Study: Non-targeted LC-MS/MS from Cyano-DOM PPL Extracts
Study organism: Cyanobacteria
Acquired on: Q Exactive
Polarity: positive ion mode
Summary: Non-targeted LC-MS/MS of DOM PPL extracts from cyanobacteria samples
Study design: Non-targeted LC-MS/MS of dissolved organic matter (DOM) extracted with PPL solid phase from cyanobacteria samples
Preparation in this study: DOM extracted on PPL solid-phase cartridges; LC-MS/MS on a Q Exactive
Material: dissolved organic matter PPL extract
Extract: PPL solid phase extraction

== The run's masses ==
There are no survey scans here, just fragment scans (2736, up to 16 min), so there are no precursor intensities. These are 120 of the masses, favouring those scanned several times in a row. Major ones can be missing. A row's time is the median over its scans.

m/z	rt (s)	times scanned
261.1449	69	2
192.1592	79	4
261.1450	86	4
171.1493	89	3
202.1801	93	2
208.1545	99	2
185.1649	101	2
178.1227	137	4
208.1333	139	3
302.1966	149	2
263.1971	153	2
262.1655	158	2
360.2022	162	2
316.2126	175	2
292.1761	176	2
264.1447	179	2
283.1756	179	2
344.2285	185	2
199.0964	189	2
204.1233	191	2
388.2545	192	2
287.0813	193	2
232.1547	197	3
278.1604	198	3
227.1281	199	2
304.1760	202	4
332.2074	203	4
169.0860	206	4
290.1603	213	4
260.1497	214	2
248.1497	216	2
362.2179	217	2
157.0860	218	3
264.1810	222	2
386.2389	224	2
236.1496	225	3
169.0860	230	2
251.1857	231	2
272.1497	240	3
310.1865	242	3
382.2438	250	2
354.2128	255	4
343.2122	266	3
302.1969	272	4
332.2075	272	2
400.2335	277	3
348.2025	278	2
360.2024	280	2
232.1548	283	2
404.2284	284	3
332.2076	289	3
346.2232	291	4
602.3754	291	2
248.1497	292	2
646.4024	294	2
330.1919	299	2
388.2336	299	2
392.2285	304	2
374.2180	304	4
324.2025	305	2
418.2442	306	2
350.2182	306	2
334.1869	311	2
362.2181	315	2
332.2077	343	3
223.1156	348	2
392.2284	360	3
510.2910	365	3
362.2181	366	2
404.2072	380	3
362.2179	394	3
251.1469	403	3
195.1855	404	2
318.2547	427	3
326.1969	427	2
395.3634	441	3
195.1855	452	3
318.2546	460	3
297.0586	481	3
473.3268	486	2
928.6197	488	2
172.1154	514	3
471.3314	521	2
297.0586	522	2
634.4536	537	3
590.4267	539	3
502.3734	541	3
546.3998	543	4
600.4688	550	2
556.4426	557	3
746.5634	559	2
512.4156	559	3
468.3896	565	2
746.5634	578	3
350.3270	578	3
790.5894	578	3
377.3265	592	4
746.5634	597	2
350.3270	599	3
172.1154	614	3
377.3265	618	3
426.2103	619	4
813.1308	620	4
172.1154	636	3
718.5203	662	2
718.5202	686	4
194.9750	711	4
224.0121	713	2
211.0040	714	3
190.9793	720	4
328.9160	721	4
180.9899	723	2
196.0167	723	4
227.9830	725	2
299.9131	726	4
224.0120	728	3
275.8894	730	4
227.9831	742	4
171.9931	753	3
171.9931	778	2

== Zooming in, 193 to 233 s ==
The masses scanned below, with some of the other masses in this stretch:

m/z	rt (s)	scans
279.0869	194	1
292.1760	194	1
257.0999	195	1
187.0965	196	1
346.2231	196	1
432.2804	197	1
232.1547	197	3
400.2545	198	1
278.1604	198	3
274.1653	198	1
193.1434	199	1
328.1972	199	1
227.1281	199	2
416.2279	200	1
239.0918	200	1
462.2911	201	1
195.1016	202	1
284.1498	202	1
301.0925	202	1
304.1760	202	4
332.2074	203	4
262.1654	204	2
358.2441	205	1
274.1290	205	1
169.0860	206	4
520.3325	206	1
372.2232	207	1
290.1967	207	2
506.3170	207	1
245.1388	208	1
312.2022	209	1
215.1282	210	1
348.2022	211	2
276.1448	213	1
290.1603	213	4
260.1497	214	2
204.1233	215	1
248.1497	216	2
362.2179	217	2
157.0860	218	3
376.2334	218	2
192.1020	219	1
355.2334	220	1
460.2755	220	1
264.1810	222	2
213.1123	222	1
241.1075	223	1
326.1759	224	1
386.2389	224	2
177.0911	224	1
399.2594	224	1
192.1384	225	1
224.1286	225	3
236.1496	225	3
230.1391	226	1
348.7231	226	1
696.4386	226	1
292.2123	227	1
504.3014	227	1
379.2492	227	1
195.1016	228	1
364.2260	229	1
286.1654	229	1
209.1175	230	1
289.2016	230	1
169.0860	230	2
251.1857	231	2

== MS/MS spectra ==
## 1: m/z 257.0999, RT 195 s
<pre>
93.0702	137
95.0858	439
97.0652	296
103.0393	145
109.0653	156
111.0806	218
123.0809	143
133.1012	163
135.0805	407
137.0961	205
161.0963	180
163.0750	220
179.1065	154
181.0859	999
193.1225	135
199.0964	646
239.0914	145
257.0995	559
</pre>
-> Tentative composition C10H18NaO6+.
Peak assignments:
- m/z 93.0702 C7H9+
- m/z 95.0858 C7H11+
- m/z 97.0652 C6H9O+
- m/z 103.0393 C4H7O3+
- m/z 109.0653 C7H9O+
- m/z 111.0806 C7H11O+
- m/z 123.0809 C8H11O+
- m/z 135.0805 C9H11O+
- m/z 137.0961 C9H13O+
- m/z 163.0750 C10H11O2+
- m/z 181.0859 C10H13O3+
- m/z 199.0964 C10H15O4+
- m/z 257.0995 C10H18NaO6+ precursor

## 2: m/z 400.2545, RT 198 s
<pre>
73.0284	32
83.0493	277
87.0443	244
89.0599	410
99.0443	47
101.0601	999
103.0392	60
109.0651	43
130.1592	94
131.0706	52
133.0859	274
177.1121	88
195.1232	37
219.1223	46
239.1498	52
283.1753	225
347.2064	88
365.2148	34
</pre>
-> C17H38NO9+; most likely C17H34O9 as [M+NH4]+. No structure assigned.
Peak assignments:
- m/z 83.0493 C5H7O+
- m/z 87.0443 C4H7O2+
- m/z 89.0599 C4H9O2+
- m/z 99.0443 C5H7O2+
- m/z 101.0601 C5H9O2+
- m/z 103.0392 C4H7O3+
- m/z 109.0651 C7H9O+
- m/z 131.0706 C6H11O3+
- m/z 177.1121 C8H17O4+
- m/z 219.1223 C10H19O5+
- m/z 239.1498 C10H23O6+
- m/z 283.1753 C12H27O7+
- m/z 347.2064 C17H31O7+ loss of 2 H2O + NH3

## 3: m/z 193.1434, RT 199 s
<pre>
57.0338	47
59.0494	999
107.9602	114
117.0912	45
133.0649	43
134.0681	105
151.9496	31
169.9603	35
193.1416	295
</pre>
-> C9H21O4+; most likely C9H20O4 as [M+H]+. No structure assigned. Class: Organooxygen compounds.
Peak assignments:
- m/z 57.0338 C3H5O+
- m/z 59.0494 C3H7O+
- m/z 117.0912 C6H13O2+ loss of C3H8O2
- m/z 193.1416 C9H21O4+ precursor
Chance of each structure for C9H20O4 [M+H]+:
- 2-[2-(2-hydroxypropoxy)propoxy]propan-1-ol, CC(O)COC(C)COC(C)CO: 0.35
- 3-[3-(3-hydroxypropoxy)propoxy]propan-1-ol, OCCCOCCCOCCCO: 0.05
- 1-[2-(2-hydroxypropoxy)propoxy]propan-2-ol, CC(O)COCC(C)OCC(C)O: 0.03
- other: 0.57

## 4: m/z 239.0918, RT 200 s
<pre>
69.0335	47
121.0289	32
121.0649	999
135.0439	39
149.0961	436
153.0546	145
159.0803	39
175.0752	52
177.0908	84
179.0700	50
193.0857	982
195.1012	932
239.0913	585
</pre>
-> Ion formula C12H15O5+; adduct and structure open.
Peak assignments:
- m/z 69.0335 C4H5O+
- m/z 121.0649 C8H9O+
- m/z 149.0961 C10H13O+ loss of C2H2O4
- m/z 153.0546 C8H9O3+ loss of C4H6O2
- m/z 175.0752 C11H11O2+ loss of CH2O2 + H2O
- m/z 177.0908 C11H13O2+ loss of CH2O3
- m/z 179.0700 C10H11O3+ loss of C2H4O2
- m/z 193.0857 C11H13O3+ loss of CH2O2
- m/z 195.1012 C11H15O3+ loss of CO2
- m/z 239.0913 C12H15O5+ precursor

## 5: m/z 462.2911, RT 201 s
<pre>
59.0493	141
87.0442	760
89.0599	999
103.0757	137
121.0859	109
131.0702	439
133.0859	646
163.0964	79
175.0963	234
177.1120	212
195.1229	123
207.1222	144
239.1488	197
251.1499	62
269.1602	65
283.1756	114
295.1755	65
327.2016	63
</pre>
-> [M+NH4]+ of C19H40O11; a weak lead is OCCOCCOCCOCCOCCOCCOCCOCCOCCOCO or something close to it.
Peak assignments:
- m/z 59.0493 C3H7O+
- m/z 87.0442 C4H7O2+
- m/z 89.0599 C4H9O2+
- m/z 103.0757 C5H11O2+
- m/z 121.0859 C5H13O3+
- m/z 131.0702 C6H11O3+
- m/z 163.0964 C7H15O4+
- m/z 175.0963 C8H15O4+
- m/z 177.1120 C8H17O4+
- m/z 195.1229 C8H19O5+
- m/z 207.1222 C9H19O5+
- m/z 239.1488 C10H23O6+
- m/z 251.1499 C11H23O6+
- m/z 269.1602 C11H25O7+
- m/z 283.1756 C12H27O7+
- m/z 327.2016 C14H31O8+

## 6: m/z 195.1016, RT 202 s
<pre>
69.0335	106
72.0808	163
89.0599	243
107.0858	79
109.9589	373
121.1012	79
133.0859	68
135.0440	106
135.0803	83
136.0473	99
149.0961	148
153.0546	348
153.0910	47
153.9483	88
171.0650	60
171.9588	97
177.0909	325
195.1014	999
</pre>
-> C11H15O3+; most likely C11H14O3 as [M+H]+. No structure assigned.
Peak assignments:
- m/z 69.0335 C4H5O+
- m/z 107.0858 C8H11+ loss of C3H4O3
- m/z 121.1012 C9H13+ loss of C2H2O3
- m/z 135.0440 C8H7O2+ loss of C3H8O
- m/z 135.0803 C9H11O+ loss of C2H4O2
- m/z 149.0961 C10H13O+ loss of CH2O2
- m/z 153.0546 C8H9O3+ loss of C3H6
- m/z 153.0910 C9H13O2+ loss of C2H2O
- m/z 177.0909 C11H13O2+ loss of H2O
- m/z 195.1014 C11H15O3+ precursor

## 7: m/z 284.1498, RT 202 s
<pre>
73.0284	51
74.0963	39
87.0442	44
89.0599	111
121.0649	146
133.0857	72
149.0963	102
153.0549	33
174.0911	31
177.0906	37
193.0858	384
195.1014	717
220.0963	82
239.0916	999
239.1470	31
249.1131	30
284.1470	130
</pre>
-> Tentative composition C14H22NO5+.
Peak assignments:
- m/z 73.0284 C3H5O2+
- m/z 87.0442 C4H7O2+
- m/z 89.0599 C4H9O2+
- m/z 121.0649 C8H9O+
- m/z 149.0963 C10H13O+
- m/z 193.0858 C11H13O3+ loss of C3H9NO2
- m/z 195.1014 C11H15O3+ loss of C3H7NO2
- m/z 220.0963 C12H14NO3+
- m/z 239.0916 C12H15O5+ loss of C2H7N
- m/z 284.1470 C14H22NO5+ precursor

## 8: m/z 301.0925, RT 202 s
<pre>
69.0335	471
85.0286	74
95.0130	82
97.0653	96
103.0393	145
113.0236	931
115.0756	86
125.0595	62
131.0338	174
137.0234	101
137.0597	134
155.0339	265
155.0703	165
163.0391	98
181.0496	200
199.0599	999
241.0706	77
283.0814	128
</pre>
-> C13H17O8+; most likely C13H16O8 as [M+H]+. No structure assigned.
Peak assignments:
- m/z 69.0335 C4H5O+
- m/z 85.0286 C4H5O2+
- m/z 95.0130 C5H3O2+
- m/z 97.0653 C6H9O+
- m/z 103.0393 C4H7O3+
- m/z 113.0236 C5H5O3+
- m/z 115.0756 C6H11O2+
- m/z 125.0595 C7H9O2+
- m/z 131.0338 C5H7O4+
- m/z 137.0234 C7H5O3+
- m/z 137.0597 C8H9O2+
- m/z 155.0339 C7H7O4+
- m/z 155.0703 C8H11O3+
- m/z 163.0391 C9H7O3+
- m/z 181.0496 C9H9O4+
- m/z 199.0599 C9H11O5+
- m/z 241.0706 C11H13O6+ loss of C2H4O2
- m/z 283.0814 C13H15O7+ loss of H2O

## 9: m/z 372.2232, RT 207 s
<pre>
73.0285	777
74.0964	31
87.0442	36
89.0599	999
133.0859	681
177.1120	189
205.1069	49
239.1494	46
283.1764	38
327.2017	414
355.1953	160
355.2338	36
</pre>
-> C15H34NO9+; most likely C15H30O9 as [M+NH4]+. No structure assigned. Class: Carboxylic acids and derivatives.
Peak assignments:
- m/z 73.0285 C3H5O2+
- m/z 89.0599 C4H9O2+
- m/z 177.1120 C8H17O4+
- m/z 239.1494 C10H23O6+
- m/z 327.2017 C14H31O8+ loss of CH3NO
- m/z 355.1953 C15H31O9+ loss of NH3
Chance of each structure for C15H30O9 [M+NH4]+:
- O=COCCOCCOCCOCCOCCOCCOCCO (in silico): 0.22
- O=C(O)CCOCCOCCOCCOCCOCCOCCO: 0.05
- other: 0.73

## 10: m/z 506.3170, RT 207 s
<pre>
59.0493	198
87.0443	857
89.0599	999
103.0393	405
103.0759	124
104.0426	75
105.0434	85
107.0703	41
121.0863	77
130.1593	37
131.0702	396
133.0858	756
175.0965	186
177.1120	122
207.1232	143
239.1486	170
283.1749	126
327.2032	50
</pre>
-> C21H48NO12+; most likely C21H44O12 as [M+NH4]+. No structure assigned. Class: Organooxygen compounds.
Peak assignments:
- m/z 59.0493 C3H7O+
- m/z 87.0443 C4H7O2+
- m/z 89.0599 C4H9O2+
- m/z 103.0393 C4H7O3+
- m/z 103.0759 C5H11O2+
- m/z 107.0703 C4H11O3+
- m/z 121.0863 C5H13O3+
- m/z 131.0702 C6H11O3+
- m/z 175.0965 C8H15O4+
- m/z 177.1120 C8H17O4+
- m/z 207.1232 C9H19O5+
- m/z 239.1486 C10H23O6+
- m/z 283.1749 C12H27O7+
- m/z 327.2032 C14H31O8+

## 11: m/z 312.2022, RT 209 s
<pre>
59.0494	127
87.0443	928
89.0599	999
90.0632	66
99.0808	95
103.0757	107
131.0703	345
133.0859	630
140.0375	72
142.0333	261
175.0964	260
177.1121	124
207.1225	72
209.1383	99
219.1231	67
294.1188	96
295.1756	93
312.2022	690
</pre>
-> C13H30NO7+; most likely C13H26O7 as [M+NH4]+. No structure assigned.
Peak assignments:
- m/z 59.0494 C3H7O+
- m/z 87.0443 C4H7O2+
- m/z 89.0599 C4H9O2+
- m/z 99.0808 C6H11O+
- m/z 103.0757 C5H11O2+
- m/z 131.0703 C6H11O3+
- m/z 177.1121 C8H17O4+
- m/z 207.1225 C9H19O5+
- m/z 209.1383 C9H21O5+
- m/z 219.1231 C10H19O5+
- m/z 295.1756 C13H27O7+ loss of NH3
- m/z 312.2022 C13H30NO7+ precursor

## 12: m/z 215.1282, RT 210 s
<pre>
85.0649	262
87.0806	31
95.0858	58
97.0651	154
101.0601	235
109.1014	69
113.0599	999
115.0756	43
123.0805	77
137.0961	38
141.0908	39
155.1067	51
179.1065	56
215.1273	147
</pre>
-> C11H19O4+; most likely C11H18O4 as [M+H]+. No structure assigned.
Peak assignments:
- m/z 85.0649 C5H9O+
- m/z 95.0858 C7H11+
- m/z 97.0651 C6H9O+
- m/z 101.0601 C5H9O2+
- m/z 109.1014 C8H13+
- m/z 113.0599 C6H9O2+
- m/z 115.0756 C6H11O2+
- m/z 123.0805 C8H11O+ loss of C3H8O3
- m/z 155.1067 C9H15O2+ loss of C2H4O2
- m/z 179.1065 C11H15O2+ loss of 2 H2O
- m/z 215.1273 C11H19O4+ precursor

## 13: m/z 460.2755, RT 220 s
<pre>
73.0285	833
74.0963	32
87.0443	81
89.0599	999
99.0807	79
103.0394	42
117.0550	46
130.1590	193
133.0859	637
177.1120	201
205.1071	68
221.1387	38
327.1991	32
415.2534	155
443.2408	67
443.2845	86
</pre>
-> C19H42NO11+; most likely C19H38O11 as [M+NH4]+. No structure assigned. Class: Carboxylic acids and derivatives.
Peak assignments:
- m/z 73.0285 C3H5O2+
- m/z 87.0443 C4H7O2+
- m/z 89.0599 C4H9O2+
- m/z 99.0807 C6H11O+
- m/z 103.0394 C4H7O3+
- m/z 117.0550 C5H9O3+
- m/z 177.1120 C8H17O4+
- m/z 205.1071 C9H17O5+
- m/z 415.2534 C18H39O10+ loss of CH3NO
Chance of each structure for C19H38O11 [M+NH4]+:
- O=COCCOCCOCCOCCOCCOCCOCCOCCOCCO (in silico): 0.21
- other: 0.79

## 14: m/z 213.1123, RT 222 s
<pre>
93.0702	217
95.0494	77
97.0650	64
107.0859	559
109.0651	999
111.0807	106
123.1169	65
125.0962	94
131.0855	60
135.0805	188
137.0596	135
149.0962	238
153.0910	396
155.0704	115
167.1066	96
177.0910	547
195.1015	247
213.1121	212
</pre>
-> Ion formula C11H17O4+; adduct and structure open.
Peak assignments:
- m/z 93.0702 C7H9+
- m/z 95.0494 C6H7O+
- m/z 97.0650 C6H9O+
- m/z 107.0859 C8H11+
- m/z 109.0651 C7H9O+
- m/z 111.0807 C7H11O+
- m/z 123.1169 C9H15+ loss of C2H2O4
- m/z 125.0962 C8H13O+ loss of C3H4O3
- m/z 131.0855 C10H11+
- m/z 135.0805 C9H11O+ loss of C2H6O3
- m/z 137.0596 C8H9O2+ loss of C3H8O2
- m/z 149.0962 C10H13O+ loss of CH2O2 + H2O
- m/z 153.0910 C9H13O2+ loss of C2H4O2
- m/z 155.0704 C8H11O3+ loss of C3H6O
- m/z 167.1066 C10H15O2+ loss of CH2O2
- m/z 177.0910 C11H13O2+ loss of 2 H2O
- m/z 195.1015 C11H15O3+ loss of H2O
- m/z 213.1121 C11H17O4+ precursor

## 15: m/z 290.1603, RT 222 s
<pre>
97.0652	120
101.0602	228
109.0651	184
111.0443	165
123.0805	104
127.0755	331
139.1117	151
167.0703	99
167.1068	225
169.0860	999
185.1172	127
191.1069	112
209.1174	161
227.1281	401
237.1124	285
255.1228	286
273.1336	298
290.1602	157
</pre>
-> Ion formula C13H24NO6+; adduct and structure open.
Peak assignments:
- m/z 97.0652 C6H9O+
- m/z 101.0602 C5H9O2+
- m/z 109.0651 C7H9O+
- m/z 111.0443 C6H7O2+
- m/z 123.0805 C8H11O+
- m/z 127.0755 C7H11O2+
- m/z 139.1117 C9H15O+
- m/z 167.1068 C10H15O2+
- m/z 169.0860 C9H13O3+
- m/z 185.1172 C10H17O3+
- m/z 191.1069 C12H15O2+
- m/z 209.1174 C12H17O3+
- m/z 227.1281 C12H19O4+ loss of CH5NO2
- m/z 237.1124 C13H17O4+ loss of 2 H2O + NH3
- m/z 255.1228 C13H19O5+ loss of H2O + NH3
- m/z 273.1336 C13H21O6+ loss of NH3
- m/z 290.1602 C13H24NO6+ precursor

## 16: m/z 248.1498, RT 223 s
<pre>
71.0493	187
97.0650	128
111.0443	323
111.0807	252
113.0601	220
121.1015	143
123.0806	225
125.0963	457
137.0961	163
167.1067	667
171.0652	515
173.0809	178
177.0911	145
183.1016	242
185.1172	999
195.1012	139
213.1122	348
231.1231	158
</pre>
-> C11H22NO5+; most likely C11H18O5 as [M+NH4]+. No structure assigned.
Peak assignments:
- m/z 71.0493 C4H7O+
- m/z 97.0650 C6H9O+
- m/z 111.0443 C6H7O2+
- m/z 111.0807 C7H11O+
- m/z 113.0601 C6H9O2+
- m/z 121.1015 C9H13+
- m/z 123.0806 C8H11O+
- m/z 125.0963 C8H13O+
- m/z 137.0961 C9H13O+
- m/z 167.1067 C10H15O2+
- m/z 171.0652 C8H11O4+
- m/z 173.0809 C8H13O4+ loss of C3H9NO
- m/z 177.0911 C11H13O2+
- m/z 183.1016 C10H15O3+
- m/z 185.1172 C10H17O3+ loss of CH5NO2
- m/z 195.1012 C11H15O3+ loss of 2 H2O + NH3
- m/z 213.1122 C11H17O4+ loss of H2O + NH3
- m/z 231.1231 C11H19O5+ loss of NH3

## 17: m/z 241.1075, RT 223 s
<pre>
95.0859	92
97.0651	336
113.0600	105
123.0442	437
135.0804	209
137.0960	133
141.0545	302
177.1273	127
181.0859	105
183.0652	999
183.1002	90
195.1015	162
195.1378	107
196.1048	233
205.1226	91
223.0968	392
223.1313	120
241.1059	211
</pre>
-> C12H17O5+; most likely C12H16O5 as [M+H]+. No structure assigned.
Peak assignments:
- m/z 95.0859 C7H11+
- m/z 97.0651 C6H9O+
- m/z 113.0600 C6H9O2+
- m/z 123.0442 C7H7O2+
- m/z 135.0804 C9H11O+
- m/z 137.0960 C9H13O+
- m/z 141.0545 C7H9O3+
- m/z 181.0859 C10H13O3+ loss of C2H4O2
- m/z 183.0652 C9H11O4+ loss of C3H6O
- m/z 195.1015 C11H15O3+ loss of CH2O2
- m/z 223.0968 C12H15O4+ loss of H2O
- m/z 241.1059 C12H17O5+ precursor

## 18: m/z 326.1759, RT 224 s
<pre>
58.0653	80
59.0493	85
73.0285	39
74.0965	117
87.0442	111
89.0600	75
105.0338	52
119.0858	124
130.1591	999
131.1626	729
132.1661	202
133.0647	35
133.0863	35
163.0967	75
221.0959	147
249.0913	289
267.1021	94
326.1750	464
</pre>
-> Tentative composition C20H24NO3+.

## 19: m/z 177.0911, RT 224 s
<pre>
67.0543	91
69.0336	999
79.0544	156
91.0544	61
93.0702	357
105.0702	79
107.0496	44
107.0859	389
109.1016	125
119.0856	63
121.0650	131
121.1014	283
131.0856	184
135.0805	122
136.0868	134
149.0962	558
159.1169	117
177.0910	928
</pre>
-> Ion formula C11H13O2+; adduct and structure open.
Peak assignments:
- m/z 67.0543 C5H7+
- m/z 69.0336 C4H5O+
- m/z 79.0544 C6H7+ loss of C5H6O2
- m/z 91.0544 C7H7+ loss of C4H6O2
- m/z 93.0702 C7H9+ loss of C4H4O2
- m/z 105.0702 C8H9+ loss of C3H4O2
- m/z 107.0496 C7H7O+ loss of C4H6O
- m/z 107.0859 C8H11+ loss of C3H2O2
- m/z 119.0856 C9H11+ loss of C2H2O2
- m/z 121.0650 C8H9O+ loss of C3H4O
- m/z 121.1014 C9H13+ loss of C2O2
- m/z 131.0856 C10H11+ loss of CH2O2
- m/z 135.0805 C9H11O+ loss of C2H2O
- m/z 149.0962 C10H13O+ loss of CO
- m/z 177.0910 C11H13O2+ precursor

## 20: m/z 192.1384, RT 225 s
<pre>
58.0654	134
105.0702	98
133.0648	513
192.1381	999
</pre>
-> Ion formula C12H18NO+; adduct and structure open.
Peak assignments:
- m/z 58.0654 C3H8N+
- m/z 105.0702 C8H9+ loss of C4H9NO
- m/z 133.0648 C9H9O+ loss of C3H9N
- m/z 192.1381 C12H18NO+ precursor

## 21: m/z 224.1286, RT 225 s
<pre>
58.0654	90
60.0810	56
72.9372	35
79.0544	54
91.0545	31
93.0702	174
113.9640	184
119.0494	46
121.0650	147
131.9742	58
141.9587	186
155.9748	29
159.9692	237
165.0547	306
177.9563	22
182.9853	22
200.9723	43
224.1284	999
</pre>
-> Ion formula C12H18NO3+; adduct and structure open.
Peak assignments:
- m/z 58.0654 C3H8N+
- m/z 60.0810 C3H10N+
- m/z 79.0544 C6H7+
- m/z 91.0545 C7H7+
- m/z 93.0702 C7H9+
- m/z 119.0494 C8H7O+
- m/z 121.0650 C8H9O+
- m/z 165.0547 C9H9O3+ loss of C3H9N
- m/z 224.1284 C12H18NO3+ precursor

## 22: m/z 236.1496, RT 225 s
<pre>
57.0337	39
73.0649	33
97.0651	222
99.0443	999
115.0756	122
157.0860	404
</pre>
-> C10H22NO5+; most likely C10H18O5 as [M+NH4]+. No structure assigned.
Peak assignments:
- m/z 97.0651 C6H9O+
- m/z 99.0443 C5H7O2+
- m/z 115.0756 C6H11O2+
- m/z 157.0860 C8H13O3+

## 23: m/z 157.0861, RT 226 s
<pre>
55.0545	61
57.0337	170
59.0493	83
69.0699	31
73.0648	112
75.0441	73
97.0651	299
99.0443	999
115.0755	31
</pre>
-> Ion formula C8H13O3+; adduct and structure open.
Peak assignments:
- m/z 55.0545 C4H7+
- m/z 57.0337 C3H5O+
- m/z 59.0493 C3H7O+ loss of C5H6O2
- m/z 73.0648 C4H9O+ loss of C4H4O2
- m/z 75.0441 C3H7O2+ loss of C5H6O
- m/z 97.0651 C6H9O+ loss of C2H4O2
- m/z 99.0443 C5H7O2+ loss of C3H6O
Chance of each structure for C8H12O3 [M+H]+:
- 4-hydroxy-6-methoxyhepta-3,5-dien-2-one, COC(C)=CC(O)=CC(C)=O: 0.11
- octane-2,4,6-trione, CCC(=O)CC(=O)CC(C)=O: 0.04
- other: 0.85

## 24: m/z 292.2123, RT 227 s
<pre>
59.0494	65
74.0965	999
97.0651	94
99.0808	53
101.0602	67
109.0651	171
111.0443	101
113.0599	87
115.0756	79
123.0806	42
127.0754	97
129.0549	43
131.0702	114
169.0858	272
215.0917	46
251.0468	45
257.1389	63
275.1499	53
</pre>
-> Ion formula C14H30NO5+; adduct and structure open. This ion alone may not settle the call.
Peak assignments:
- m/z 59.0494 C3H7O+
- m/z 74.0965 C4H12N+
- m/z 97.0651 C6H9O+
- m/z 99.0808 C6H11O+
- m/z 101.0602 C5H9O2+
- m/z 109.0651 C7H9O+
- m/z 111.0443 C6H7O2+
- m/z 113.0599 C6H9O2+
- m/z 115.0756 C6H11O2+
- m/z 123.0806 C8H11O+
- m/z 127.0754 C7H11O2+
- m/z 129.0549 C6H9O3+
- m/z 131.0702 C6H11O3+

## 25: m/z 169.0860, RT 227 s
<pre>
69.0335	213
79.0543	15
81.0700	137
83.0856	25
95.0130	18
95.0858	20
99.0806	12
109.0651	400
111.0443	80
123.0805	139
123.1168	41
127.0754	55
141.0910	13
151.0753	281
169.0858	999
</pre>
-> Ion formula C9H13O3+; adduct and structure open.
Peak assignments:
- m/z 69.0335 C4H5O+
- m/z 81.0700 C6H9+ loss of C3H4O3
- m/z 83.0856 C6H11+ loss of C3H2O3
- m/z 95.0130 C5H3O2+ loss of C4H10O
- m/z 95.0858 C7H11+ loss of C2H2O3
- m/z 109.0651 C7H9O+ loss of C2H4O2
- m/z 111.0443 C6H7O2+ loss of C3H6O
- m/z 123.0805 C8H11O+ loss of CH2O2
- m/z 127.0754 C7H11O2+ loss of C2H2O
- m/z 151.0753 C9H11O2+ loss of H2O
- m/z 169.0858 C9H13O3+ precursor

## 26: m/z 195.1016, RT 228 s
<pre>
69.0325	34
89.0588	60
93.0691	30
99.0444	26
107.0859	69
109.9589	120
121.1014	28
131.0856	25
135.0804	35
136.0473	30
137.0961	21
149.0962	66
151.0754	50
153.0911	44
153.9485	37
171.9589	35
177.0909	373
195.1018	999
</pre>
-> Ion formula C11H15O3+; adduct and structure open. Possibly formed in the source.
Peak assignments:
- m/z 69.0325 C4H5O+
- m/z 93.0691 C7H9+
- m/z 99.0444 C5H7O2+ loss of C6H8O
- m/z 107.0859 C8H11+ loss of C3H4O3
- m/z 121.1014 C9H13+ loss of C2H2O3
- m/z 131.0856 C10H11+ loss of CH2O2 + H2O
- m/z 135.0804 C9H11O+ loss of C2H4O2
- m/z 137.0961 C9H13O+ loss of C2H2O2
- m/z 149.0962 C10H13O+ loss of CH2O2
- m/z 151.0754 C9H11O2+ loss of C2H4O
- m/z 153.0911 C9H13O2+ loss of C2H2O
- m/z 177.0909 C11H13O2+ loss of H2O
- m/z 195.1018 C11H15O3+ precursor

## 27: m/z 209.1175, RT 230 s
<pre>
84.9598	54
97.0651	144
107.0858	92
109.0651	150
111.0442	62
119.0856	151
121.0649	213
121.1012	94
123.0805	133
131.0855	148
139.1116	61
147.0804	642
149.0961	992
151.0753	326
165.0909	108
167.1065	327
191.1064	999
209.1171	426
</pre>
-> Ion formula C12H17O3+; adduct and structure open.
Peak assignments:
- m/z 97.0651 C6H9O+
- m/z 107.0858 C8H11+
- m/z 109.0651 C7H9O+
- m/z 111.0442 C6H7O2+ loss of C6H10O
- m/z 119.0856 C9H11+ loss of C3H6O3
- m/z 121.0649 C8H9O+ loss of C4H8O2
- m/z 121.1012 C9H13+ loss of C3H4O3
- m/z 123.0805 C8H11O+ loss of C4H6O2
- m/z 131.0855 C10H11+ loss of C2H6O3
- m/z 139.1116 C9H15O+ loss of C3H2O2
- m/z 147.0804 C10H11O+ loss of C2H6O2
- m/z 149.0961 C10H13O+ loss of C2H4O2
- m/z 151.0753 C9H11O2+ loss of C3H6O
- m/z 165.0909 C10H13O2+ loss of C2H4O
- m/z 167.1065 C10H15O2+ loss of C2H2O
- m/z 191.1064 C12H15O2+ loss of H2O
- m/z 209.1171 C12H17O3+ precursor

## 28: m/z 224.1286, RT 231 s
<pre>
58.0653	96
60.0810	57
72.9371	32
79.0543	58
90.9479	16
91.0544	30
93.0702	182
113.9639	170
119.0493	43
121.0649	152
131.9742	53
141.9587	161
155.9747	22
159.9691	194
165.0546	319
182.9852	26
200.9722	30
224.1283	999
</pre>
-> Ion formula C12H18NO3+; adduct and structure open.
Peak assignments:
- m/z 58.0653 C3H8N+
- m/z 60.0810 C3H10N+
- m/z 79.0543 C6H7+
- m/z 91.0544 C7H7+
- m/z 93.0702 C7H9+
- m/z 119.0493 C8H7O+
- m/z 121.0649 C8H9O+
- m/z 165.0546 C9H9O3+ loss of C3H9N
- m/z 224.1283 C12H18NO3+ precursor

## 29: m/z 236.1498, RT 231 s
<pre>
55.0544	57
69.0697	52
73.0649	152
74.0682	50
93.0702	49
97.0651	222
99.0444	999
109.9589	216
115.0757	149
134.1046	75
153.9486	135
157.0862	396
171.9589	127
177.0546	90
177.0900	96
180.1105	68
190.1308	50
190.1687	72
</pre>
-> C10H22NO5+; most likely C10H18O5 as [M+NH4]+. No structure assigned.
Peak assignments:
- m/z 55.0544 C4H7+
- m/z 69.0697 C5H9+
- m/z 73.0649 C4H9O+
- m/z 93.0702 C7H9+
- m/z 97.0651 C6H9O+
- m/z 99.0444 C5H7O2+
- m/z 115.0757 C6H11O2+
- m/z 157.0862 C8H13O3+

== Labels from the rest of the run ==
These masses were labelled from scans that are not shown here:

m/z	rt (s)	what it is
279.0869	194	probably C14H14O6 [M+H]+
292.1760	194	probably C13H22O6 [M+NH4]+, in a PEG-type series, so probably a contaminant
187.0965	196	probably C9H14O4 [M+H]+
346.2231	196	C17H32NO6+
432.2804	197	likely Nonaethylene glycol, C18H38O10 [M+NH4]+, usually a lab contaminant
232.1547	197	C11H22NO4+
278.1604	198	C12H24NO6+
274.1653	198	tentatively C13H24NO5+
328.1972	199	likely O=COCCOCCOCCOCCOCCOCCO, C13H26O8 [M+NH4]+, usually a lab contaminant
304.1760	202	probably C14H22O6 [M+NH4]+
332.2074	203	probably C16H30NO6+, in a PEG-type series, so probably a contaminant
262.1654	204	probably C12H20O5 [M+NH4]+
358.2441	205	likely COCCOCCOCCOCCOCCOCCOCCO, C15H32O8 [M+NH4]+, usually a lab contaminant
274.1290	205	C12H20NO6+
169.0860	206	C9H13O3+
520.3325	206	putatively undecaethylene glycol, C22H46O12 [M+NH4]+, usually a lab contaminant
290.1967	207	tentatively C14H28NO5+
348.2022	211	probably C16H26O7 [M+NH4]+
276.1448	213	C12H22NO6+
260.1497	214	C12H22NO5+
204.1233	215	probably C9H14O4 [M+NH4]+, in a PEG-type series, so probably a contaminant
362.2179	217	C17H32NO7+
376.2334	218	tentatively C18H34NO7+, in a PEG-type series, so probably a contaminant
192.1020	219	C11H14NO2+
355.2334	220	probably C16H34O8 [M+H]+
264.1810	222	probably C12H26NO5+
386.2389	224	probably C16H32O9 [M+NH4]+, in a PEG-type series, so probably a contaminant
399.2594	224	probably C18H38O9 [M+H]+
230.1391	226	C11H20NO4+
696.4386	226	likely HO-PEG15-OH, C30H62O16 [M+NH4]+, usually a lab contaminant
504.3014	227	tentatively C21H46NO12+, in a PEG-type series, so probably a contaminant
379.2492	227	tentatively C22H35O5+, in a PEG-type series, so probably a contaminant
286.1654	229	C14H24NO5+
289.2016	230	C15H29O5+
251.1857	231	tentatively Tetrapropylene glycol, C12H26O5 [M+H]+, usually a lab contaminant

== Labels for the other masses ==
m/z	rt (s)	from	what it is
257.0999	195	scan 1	tentatively C10H18NaO6+
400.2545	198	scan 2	probably C17H34O9 [M+NH4]+
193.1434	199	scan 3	probably C9H20O4 [M+H]+
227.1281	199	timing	probably [M+H-H2O]+ of the molecule that gives 262.1654 (C12H20O5)
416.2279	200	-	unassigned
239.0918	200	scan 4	C12H15O5+
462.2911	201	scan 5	tentatively OCCOCCOCCOCCOCCOCCOCCOCCOCCOCO or an isomer, C19H40O11 [M+NH4]+, usually a lab contaminant
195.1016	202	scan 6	probably C11H14O3 [M+H]+
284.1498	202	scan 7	tentatively C14H22NO5+
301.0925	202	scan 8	probably C13H16O8 [M+H]+
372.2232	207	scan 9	probably C15H30O9 [M+NH4]+, in a PEG-type series, so probably a contaminant
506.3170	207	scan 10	probably C21H44O12 [M+NH4]+
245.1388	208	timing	probably [M+H]+ of the molecule that gives 262.1654 (C12H20O5)
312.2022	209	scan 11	probably C13H26O7 [M+NH4]+
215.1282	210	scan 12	probably C11H18O4 [M+H]+
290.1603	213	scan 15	C13H24NO6+
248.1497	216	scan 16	probably C11H18O5 [M+NH4]+, in a PEG-type series, so probably a contaminant
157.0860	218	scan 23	C8H13O3+
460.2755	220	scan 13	probably C19H38O11 [M+NH4]+, in a PEG-type series, so probably a contaminant
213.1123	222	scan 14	C11H17O4+
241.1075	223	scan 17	probably C12H16O5 [M+H]+
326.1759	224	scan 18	tentatively C20H24NO3+
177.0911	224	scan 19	C11H13O2+
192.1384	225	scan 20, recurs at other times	C12H18NO+ (perhaps background, or a peak's tail)
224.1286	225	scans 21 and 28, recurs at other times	C12H18NO3+ (perhaps background, or a peak's tail)
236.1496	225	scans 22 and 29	probably C10H18O5 [M+NH4]+
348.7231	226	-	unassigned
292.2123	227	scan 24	probably C14H30NO5+
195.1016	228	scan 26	C11H15O3+
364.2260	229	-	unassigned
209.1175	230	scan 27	C12H17O3+
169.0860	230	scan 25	C9H13O3+

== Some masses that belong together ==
- At 204 s, 3 masses probably come from one molecule, C12H20O5: 262.1654 [M+NH4]+, 245.1388 [M+H]+ and 227.1281 [M+H-H2O]+.